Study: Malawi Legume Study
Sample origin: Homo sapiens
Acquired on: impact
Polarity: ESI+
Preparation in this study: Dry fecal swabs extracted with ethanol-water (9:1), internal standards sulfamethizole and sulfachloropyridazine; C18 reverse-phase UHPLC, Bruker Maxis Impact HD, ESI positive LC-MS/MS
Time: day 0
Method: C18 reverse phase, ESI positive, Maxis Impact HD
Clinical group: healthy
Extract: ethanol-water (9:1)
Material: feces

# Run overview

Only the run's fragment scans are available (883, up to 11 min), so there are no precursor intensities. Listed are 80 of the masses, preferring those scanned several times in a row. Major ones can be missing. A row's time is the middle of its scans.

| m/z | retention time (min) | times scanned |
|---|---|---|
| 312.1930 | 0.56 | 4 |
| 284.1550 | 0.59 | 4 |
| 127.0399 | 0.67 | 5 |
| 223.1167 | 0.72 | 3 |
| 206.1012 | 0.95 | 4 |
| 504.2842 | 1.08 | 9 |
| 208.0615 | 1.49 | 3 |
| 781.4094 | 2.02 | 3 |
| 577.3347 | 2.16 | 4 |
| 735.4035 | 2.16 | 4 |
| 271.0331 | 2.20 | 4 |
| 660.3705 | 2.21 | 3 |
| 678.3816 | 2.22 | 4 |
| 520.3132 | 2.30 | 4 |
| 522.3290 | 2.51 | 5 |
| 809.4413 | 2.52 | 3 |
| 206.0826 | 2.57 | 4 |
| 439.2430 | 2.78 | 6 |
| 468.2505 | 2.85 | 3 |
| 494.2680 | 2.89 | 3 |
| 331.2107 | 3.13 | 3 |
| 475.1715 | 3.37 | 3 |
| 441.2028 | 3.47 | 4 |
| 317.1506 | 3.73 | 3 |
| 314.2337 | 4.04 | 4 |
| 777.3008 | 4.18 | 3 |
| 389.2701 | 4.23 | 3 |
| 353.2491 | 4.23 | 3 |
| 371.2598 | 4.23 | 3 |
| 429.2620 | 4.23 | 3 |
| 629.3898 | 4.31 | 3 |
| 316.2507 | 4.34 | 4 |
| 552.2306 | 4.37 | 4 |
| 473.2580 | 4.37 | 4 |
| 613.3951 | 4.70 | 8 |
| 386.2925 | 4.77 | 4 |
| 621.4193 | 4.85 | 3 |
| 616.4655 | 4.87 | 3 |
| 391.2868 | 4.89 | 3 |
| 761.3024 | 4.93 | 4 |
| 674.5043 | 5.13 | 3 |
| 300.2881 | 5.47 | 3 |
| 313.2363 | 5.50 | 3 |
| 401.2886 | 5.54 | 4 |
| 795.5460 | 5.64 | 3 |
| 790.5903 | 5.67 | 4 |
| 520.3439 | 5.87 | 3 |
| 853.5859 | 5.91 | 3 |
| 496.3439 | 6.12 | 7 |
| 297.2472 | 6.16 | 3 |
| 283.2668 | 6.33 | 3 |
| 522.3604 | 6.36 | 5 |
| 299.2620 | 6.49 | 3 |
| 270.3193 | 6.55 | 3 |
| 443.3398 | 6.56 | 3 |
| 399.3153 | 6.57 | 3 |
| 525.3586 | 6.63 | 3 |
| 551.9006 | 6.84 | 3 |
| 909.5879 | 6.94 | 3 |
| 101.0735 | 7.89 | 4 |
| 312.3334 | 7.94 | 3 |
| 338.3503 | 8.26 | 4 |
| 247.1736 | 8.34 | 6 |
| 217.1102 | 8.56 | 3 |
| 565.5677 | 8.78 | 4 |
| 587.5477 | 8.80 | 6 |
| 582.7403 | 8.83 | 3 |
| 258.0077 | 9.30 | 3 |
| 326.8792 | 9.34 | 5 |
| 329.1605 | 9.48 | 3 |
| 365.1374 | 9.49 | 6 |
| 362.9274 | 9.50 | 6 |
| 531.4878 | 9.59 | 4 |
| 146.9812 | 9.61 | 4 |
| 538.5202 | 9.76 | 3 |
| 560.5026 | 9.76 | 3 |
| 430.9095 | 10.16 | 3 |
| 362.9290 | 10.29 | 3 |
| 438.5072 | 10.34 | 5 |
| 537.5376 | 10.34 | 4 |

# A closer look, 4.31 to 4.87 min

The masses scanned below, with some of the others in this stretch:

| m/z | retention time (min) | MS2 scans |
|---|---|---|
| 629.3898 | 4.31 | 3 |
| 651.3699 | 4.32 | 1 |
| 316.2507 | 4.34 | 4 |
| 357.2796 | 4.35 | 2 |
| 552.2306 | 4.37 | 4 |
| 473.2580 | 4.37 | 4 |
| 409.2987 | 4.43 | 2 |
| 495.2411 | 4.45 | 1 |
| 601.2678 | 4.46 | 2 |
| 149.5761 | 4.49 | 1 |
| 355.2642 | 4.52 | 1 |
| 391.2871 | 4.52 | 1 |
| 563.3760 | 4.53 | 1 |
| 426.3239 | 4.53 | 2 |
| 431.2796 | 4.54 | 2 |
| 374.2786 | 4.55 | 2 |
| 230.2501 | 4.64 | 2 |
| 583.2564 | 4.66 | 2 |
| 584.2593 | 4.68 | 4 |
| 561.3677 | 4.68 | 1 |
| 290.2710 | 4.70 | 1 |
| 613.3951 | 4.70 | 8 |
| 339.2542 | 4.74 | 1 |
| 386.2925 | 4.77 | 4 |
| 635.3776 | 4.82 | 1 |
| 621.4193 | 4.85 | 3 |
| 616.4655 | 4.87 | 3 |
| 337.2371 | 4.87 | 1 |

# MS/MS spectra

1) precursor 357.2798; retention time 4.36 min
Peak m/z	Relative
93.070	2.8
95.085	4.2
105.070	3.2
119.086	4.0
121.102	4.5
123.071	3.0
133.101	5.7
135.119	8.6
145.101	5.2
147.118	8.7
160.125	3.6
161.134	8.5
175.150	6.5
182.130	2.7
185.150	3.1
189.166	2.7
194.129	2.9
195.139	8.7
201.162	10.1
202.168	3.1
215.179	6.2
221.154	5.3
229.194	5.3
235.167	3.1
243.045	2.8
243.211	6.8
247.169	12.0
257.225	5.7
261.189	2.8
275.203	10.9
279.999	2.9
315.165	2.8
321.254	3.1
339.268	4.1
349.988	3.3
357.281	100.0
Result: Ion formula C24H37O2+; adduct and structure open. Confidence 1.00. Class: Steroids and steroid derivatives.
Assigned peaks:
  93.070 C7H9+
  95.085 C7H11+
  105.070 C8H9+
  119.086 C9H11+
  121.102 C9H13+
  133.101 C10H13+
  145.101 C11H13+
  147.118 C11H15+
  195.139 C12H19O2+
  215.179 C16H23+
  221.154 C14H21O2+
  229.194 C17H25+
  243.211 C18H27+
  247.169 C16H23O2+
  257.225 C19H29+
  339.268 C24H35O+
  357.281 precursor

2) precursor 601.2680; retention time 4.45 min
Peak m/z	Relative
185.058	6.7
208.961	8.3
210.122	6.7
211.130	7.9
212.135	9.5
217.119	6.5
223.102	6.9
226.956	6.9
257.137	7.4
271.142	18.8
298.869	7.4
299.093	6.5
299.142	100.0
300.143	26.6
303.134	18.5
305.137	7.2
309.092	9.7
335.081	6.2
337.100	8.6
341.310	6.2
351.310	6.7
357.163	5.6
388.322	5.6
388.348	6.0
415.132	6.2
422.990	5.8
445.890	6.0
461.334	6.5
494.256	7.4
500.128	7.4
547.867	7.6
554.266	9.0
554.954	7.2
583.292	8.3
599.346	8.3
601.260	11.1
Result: Ion formula probably C33H37N4O7+. This scan alone may not settle the call. Confidence 0.78.
Assigned peaks:
  210.122 C10H16N3O2+
  211.130 C7H19N2O5+
  217.119 C9H17N2O4+
  223.102 C6H15N4O5+
  303.134 C16H19N2O4+
  309.092 C22H13O2+
  337.100 C22H13N2O2+
  415.132 C24H19N2O5+
  601.260 precursor

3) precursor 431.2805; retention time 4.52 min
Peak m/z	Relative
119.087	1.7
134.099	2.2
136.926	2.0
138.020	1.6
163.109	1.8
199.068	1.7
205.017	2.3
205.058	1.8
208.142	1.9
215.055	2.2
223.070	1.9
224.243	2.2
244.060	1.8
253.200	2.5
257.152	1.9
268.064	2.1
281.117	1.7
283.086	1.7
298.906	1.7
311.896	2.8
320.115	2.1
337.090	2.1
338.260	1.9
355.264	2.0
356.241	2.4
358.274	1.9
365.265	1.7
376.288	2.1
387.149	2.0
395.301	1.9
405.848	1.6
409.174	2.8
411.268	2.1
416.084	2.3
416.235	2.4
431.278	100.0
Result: Ion formula probably C24H40NaO5+. This scan alone may not settle the call.

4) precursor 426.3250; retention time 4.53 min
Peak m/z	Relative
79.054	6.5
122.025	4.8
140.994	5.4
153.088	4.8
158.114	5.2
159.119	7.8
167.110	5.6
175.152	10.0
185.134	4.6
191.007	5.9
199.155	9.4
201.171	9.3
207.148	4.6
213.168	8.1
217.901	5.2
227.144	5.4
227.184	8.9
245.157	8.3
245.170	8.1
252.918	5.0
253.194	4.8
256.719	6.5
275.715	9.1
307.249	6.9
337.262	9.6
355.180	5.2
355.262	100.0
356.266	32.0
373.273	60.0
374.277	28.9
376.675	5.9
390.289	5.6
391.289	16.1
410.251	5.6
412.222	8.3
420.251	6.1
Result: [M+NH4]+ of C24H40O5; a weak lead is cholic acid, CC(CCC(=O)O)C1CCC2C3C(O)CC4CC(O)CCC4(C)C3CC(O)C12C or something close to it. Confidence 0.56. Class: Steroids and steroid derivatives.
Chance of each structure for C24H40O5 [M+NH4]+:
  cholic acid, CC(CCC(=O)O)C1CCC2C3C(O)CC4CC(O)CCC4(C)C3CC(O)C12C 0.10
  none of these 0.90
Assigned peaks:
  79.054 C6H7+
  227.144 C16H19O+
  307.249 C16H35O5+
  355.262 C24H35O2+
  373.273 C24H37O3+

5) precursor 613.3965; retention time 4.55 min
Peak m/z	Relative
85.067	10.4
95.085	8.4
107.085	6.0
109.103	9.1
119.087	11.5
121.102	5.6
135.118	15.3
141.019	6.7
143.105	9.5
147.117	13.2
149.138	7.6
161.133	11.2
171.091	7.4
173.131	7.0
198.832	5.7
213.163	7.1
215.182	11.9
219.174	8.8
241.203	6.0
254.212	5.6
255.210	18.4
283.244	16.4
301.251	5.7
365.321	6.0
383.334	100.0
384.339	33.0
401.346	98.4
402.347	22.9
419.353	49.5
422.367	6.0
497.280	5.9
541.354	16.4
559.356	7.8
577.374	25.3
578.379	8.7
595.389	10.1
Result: Ion C33H57O10+, likely [M+H]+ of C33H56O10; structure open. Confidence 0.72. Class: Steroids and steroid derivatives.
Assigned peaks:
  95.085 C7H11+
  107.085 C8H11+
  121.102 C9H13+
  135.118 C10H15+
  141.019 C6H5O4+
  147.117 C11H15+
  161.133 C12H17+
  173.131 C13H17+
  213.163 C16H21+
  219.174 C15H23O+
  255.210 C19H27+
  283.244 C21H31+
  301.251 C21H33O+
  383.334 C27H43O+
  419.353 C27H47O3+
  541.354 C33H49O6+
  577.374 C33H53O8+

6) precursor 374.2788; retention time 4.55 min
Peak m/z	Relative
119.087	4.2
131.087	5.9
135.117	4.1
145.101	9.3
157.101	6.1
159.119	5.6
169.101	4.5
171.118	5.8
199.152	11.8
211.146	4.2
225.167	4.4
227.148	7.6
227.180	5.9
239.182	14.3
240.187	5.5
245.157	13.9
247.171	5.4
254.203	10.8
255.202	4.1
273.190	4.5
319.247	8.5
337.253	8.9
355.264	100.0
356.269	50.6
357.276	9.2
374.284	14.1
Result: Formula candidates: C22H36N3O2+, score 0.31. Mass differences fit H2O to 356.269. Small ions: 171.118 C13H15+, 145.101 C11H13+, 131.087 C10H11+.

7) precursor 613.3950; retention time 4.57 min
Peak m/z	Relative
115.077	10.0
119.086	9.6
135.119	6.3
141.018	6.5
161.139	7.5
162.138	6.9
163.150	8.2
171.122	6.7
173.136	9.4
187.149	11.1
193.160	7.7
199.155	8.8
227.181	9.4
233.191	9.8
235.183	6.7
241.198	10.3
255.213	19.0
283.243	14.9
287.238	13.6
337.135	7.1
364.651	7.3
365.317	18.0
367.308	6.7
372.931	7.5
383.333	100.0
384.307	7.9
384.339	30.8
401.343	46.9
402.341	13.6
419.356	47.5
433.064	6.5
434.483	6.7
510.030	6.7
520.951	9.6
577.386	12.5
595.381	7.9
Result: Ion C33H57O10+, likely [M+H]+ of C33H56O10; structure open. Confidence 0.92. Class: Steroids and steroid derivatives.
Chance of each structure for C33H56O10 [M+H]+:
  cholestane-3,7,12,25-tetrol-3-glucuronide, CC(CCCC(C)(C)O)C1CCC2C3C(O)CC4CC(OC5OC(C(=O)O)C(O)C(O)C5O)CCC4(C)C3CC(O)C12C 0.18
  none of these 0.82
Assigned peaks:
  119.086 C9H11+
  141.018 C6H5O4+
  187.149 C14H19+
  193.160 C13H21O+
  227.181 C17H23+
  233.191 C16H25O+
  255.213 C19H27+
  283.243 C21H31+
  287.238 C20H31O+
  383.333 C27H43O+
  401.343 C27H45O2+
  595.381 C33H55O9+

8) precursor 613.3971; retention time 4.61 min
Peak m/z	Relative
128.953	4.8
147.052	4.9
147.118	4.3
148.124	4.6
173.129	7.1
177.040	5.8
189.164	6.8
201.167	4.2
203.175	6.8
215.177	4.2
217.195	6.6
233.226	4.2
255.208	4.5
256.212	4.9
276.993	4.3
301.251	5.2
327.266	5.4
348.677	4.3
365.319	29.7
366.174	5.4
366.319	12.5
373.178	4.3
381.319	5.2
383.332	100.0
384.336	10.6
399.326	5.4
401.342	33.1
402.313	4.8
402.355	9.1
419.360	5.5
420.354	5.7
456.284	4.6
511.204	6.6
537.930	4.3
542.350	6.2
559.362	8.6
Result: Ion C33H57O10+, likely [M+H]+ of C33H56O10; structure open. Confidence 0.80.
Chance of each structure for C33H56O10 [M+H]+:
  cholestane-3,7,12,25-tetrol-3-glucuronide, CC(CCCC(C)(C)O)C1CCC2C3C(O)CC4CC(OC5OC(C(=O)O)C(O)C(O)C5O)CCC4(C)C3CC(O)C12C 0.22
  none of these 0.78
Assigned peaks:
  147.118 C11H15+
  177.040 C6H9O6+
  189.164 C14H21+
  217.195 C16H25+
  233.226 C17H29+
  301.251 C21H33O+
  327.266 C23H35O+
  383.332 C27H43O+
  399.326 C27H43O2+
  401.342 C27H45O2+
  559.362 C33H51O7+

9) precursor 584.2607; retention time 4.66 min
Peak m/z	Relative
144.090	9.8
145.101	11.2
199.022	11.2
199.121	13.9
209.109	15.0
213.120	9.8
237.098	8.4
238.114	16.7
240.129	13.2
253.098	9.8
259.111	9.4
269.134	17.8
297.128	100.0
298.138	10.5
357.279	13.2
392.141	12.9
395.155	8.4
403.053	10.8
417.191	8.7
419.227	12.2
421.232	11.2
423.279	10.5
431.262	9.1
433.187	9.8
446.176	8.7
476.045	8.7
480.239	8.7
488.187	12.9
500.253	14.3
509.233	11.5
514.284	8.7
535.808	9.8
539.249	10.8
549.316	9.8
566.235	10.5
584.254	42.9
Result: Ion formula probably C33H35N4O6+. The selected precursor is its M+1 isotope peak. Confidence 0.53.

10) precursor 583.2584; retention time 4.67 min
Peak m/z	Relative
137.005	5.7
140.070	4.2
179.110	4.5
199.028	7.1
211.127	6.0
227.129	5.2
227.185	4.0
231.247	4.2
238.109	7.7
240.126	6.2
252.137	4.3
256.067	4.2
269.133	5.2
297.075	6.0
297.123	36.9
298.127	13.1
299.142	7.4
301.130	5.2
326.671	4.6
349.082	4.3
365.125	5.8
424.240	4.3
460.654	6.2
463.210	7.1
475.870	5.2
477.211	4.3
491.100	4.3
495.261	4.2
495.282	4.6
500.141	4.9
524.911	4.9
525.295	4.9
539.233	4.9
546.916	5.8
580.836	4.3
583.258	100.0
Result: Ion formula probably C33H35N4O6+. Confidence 0.53.
Assigned peaks:
  238.109 C12H16NO4+
  269.133 C21H17+
  297.123 C17H17N2O3+
  299.142 C22H19O+
  301.130 C15H17N4O3+
  349.082 C19H13N2O5+
  365.125 C19H17N4O4+
  424.240 C28H30N3O+
  477.211 C26H29N4O5+
  539.233 C31H31N4O5+
  583.258 precursor

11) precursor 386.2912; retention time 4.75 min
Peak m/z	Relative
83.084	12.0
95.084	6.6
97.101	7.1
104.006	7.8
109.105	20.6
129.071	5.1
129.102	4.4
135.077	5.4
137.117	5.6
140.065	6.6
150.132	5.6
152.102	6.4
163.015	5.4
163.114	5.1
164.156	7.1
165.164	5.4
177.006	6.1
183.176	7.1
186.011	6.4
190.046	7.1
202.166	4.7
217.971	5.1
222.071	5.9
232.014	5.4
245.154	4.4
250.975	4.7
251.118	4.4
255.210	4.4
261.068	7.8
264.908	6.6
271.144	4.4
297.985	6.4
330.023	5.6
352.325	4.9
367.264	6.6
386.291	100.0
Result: Ion formula probably C21H40NO5+.

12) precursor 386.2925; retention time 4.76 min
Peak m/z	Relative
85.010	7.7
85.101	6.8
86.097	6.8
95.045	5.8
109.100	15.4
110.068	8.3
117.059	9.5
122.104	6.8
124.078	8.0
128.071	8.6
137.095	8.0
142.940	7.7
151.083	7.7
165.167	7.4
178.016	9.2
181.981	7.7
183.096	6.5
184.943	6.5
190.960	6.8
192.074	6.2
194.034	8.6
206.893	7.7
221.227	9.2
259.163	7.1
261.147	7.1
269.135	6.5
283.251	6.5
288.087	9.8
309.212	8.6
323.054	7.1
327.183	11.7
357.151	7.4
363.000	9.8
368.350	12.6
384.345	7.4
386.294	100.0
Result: Ion formula probably C21H40NO5+. This scan alone may not settle the call.

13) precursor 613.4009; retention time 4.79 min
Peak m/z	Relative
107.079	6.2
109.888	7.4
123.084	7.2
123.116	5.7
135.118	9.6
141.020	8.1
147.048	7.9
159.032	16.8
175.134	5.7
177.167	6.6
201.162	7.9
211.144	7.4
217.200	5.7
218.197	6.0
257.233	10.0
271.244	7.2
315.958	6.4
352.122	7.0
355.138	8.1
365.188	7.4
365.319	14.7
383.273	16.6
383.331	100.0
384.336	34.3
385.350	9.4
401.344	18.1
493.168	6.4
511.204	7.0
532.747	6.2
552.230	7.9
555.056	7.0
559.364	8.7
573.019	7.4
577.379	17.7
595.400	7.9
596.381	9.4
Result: Mass differences fit 2 H2O to 577.379.

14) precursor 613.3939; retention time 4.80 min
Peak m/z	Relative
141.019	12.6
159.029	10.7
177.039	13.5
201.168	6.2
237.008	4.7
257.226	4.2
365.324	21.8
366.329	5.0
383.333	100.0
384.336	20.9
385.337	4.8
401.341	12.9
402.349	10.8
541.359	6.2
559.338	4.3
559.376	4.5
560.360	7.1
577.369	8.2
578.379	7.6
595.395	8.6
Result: [M+H]+ of C33H56O10; a weak lead is cholestane-3,7,12,25-tetrol-3-glucuronide, CC(CCCC(C)(C)O)C1CCC2C3C(O)CC4CC(OC5OC(C(=O)O)C(O)C(O)C5O)CCC4(C)C3CC(O)C12C or something close to it. Confidence 0.51. Class: Steroids and steroid derivatives.
Chance of each structure for C33H56O10 [M+H]+:
  cholestane-3,7,12,25-tetrol-3-glucuronide, CC(CCCC(C)(C)O)C1CCC2C3C(O)CC4CC(OC5OC(C(=O)O)C(O)C(O)C5O)CCC4(C)C3CC(O)C12C 0.19
  none of these 0.81
Assigned peaks:
  141.019 C6H5O4+
  159.029 C6H7O5+
  177.039 C6H9O6+
  257.226 C19H29+
  383.333 C27H43O+
  401.341 C27H45O2+

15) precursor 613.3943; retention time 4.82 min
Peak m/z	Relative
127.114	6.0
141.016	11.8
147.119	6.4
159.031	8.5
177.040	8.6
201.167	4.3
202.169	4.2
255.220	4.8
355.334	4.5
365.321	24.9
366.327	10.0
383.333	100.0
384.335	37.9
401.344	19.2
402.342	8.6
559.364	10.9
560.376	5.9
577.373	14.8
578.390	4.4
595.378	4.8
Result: Ion C33H57O10+, likely [M+H]+ of C33H56O10; structure open. Confidence 0.76. Class: Steroids and steroid derivatives. This scan alone may not settle the call.
Chance of each structure for C33H56O10 [M+H]+:
  cholestane-3,7,12,25-tetrol-3-glucuronide, CC(CCCC(C)(C)O)C1CCC2C3C(O)CC4CC(OC5OC(C(=O)O)C(O)C(O)C5O)CCC4(C)C3CC(O)C12C 0.18
  none of these 0.82
Assigned peaks:
  177.040 C6H9O6+
  355.334 C26H43+
  383.333 C27H43O+
  401.344 C27H45O2+
  559.364 C33H51O7+
  577.373 C33H53O8+

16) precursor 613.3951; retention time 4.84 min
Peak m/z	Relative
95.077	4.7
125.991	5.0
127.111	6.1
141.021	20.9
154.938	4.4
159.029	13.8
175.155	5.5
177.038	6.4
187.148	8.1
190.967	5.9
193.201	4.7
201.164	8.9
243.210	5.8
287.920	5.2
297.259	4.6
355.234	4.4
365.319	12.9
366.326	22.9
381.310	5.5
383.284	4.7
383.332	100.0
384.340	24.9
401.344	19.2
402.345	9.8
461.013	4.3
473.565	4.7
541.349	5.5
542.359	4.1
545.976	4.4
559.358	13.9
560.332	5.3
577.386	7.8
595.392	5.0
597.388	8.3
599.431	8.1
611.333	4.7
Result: Ion C33H57O10+, likely [M+H]+ of C33H56O10; structure open. Confidence 0.77.
Chance of each structure for C33H56O10 [M+H]+:
  cholestane-3,7,12,25-tetrol-3-glucuronide, CC(CCCC(C)(C)O)C1CCC2C3C(O)CC4CC(OC5OC(C(=O)O)C(O)C(O)C5O)CCC4(C)C3CC(O)C12C 0.21
  CC(C)CC(CC(C)C1CCC2C3C(O)CC4CC(O)CCC4(C)C3CC(O)C12C)OC1OC(C(=O)O)C(O)C(O)C1O 0.03
  none of these 0.76
Assigned peaks:
  127.111 C8H15O+
  159.029 C6H7O5+
  187.148 C14H19+
  201.164 C15H21+
  243.210 C18H27+
  297.259 C22H33+
  355.234 C16H35O8+
  383.332 C27H43O+
  401.344 C27H45O2+
  541.349 C33H49O6+

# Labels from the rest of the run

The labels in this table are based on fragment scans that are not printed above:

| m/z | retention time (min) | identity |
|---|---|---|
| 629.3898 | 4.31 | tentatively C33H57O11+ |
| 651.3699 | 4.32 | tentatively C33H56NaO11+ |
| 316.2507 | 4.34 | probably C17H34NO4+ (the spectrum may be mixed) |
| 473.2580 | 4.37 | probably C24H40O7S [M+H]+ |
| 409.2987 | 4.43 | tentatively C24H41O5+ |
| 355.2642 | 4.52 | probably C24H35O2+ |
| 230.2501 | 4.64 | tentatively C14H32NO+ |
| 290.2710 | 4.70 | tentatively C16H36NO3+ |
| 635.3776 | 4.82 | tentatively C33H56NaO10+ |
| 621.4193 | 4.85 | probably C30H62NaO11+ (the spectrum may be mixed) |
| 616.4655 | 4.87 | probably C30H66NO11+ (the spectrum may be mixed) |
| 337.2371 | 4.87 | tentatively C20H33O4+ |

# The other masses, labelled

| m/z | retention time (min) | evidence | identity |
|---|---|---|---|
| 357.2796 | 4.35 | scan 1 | C24H37O2+ |
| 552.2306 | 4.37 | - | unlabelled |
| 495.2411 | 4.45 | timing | probably [M+Na]+ of the molecule that gives 473.2580 (C24H40O7S) |
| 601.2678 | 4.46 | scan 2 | tentatively C33H37N4O7+ |
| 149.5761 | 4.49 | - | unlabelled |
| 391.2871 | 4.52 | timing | probably [M+H-H2O]+ of the molecule that gives 426.3239 (tentatively cholic acid or an isomer) |
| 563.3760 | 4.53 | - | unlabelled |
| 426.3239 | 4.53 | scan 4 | tentatively cholic acid or an isomer, C24H40O5 [M+NH4]+ |
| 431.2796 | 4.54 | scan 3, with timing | probably [M+Na]+ of the molecule that gives 426.3239 (tentatively cholic acid or an isomer) |
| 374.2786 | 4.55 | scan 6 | unlabelled |
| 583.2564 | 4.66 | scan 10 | tentatively C33H35N4O6+ |
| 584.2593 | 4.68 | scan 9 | perhaps an isotope peak of C33H35N4O6+ |
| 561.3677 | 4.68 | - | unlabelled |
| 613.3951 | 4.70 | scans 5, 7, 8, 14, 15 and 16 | tentatively cholestane-3,7,12,25-tetrol-3-glucuronide or an isomer, C33H56O10 [M+H]+ |
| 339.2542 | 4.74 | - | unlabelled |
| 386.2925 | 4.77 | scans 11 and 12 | tentatively C21H40NO5+ |

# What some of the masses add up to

- At 4.37 min, 2 masses probably come from one molecule, C24H40O7S: 473.2580 [M+H]+ and 495.2411 [M+Na]+.
- At 4.53 min, 3 masses probably come from one molecule, tentatively cholic acid or an isomer (C24H40O5): 426.3239 [M+NH4]+, 431.2796 [M+Na]+ and 391.2871 [M+H-H2O]+.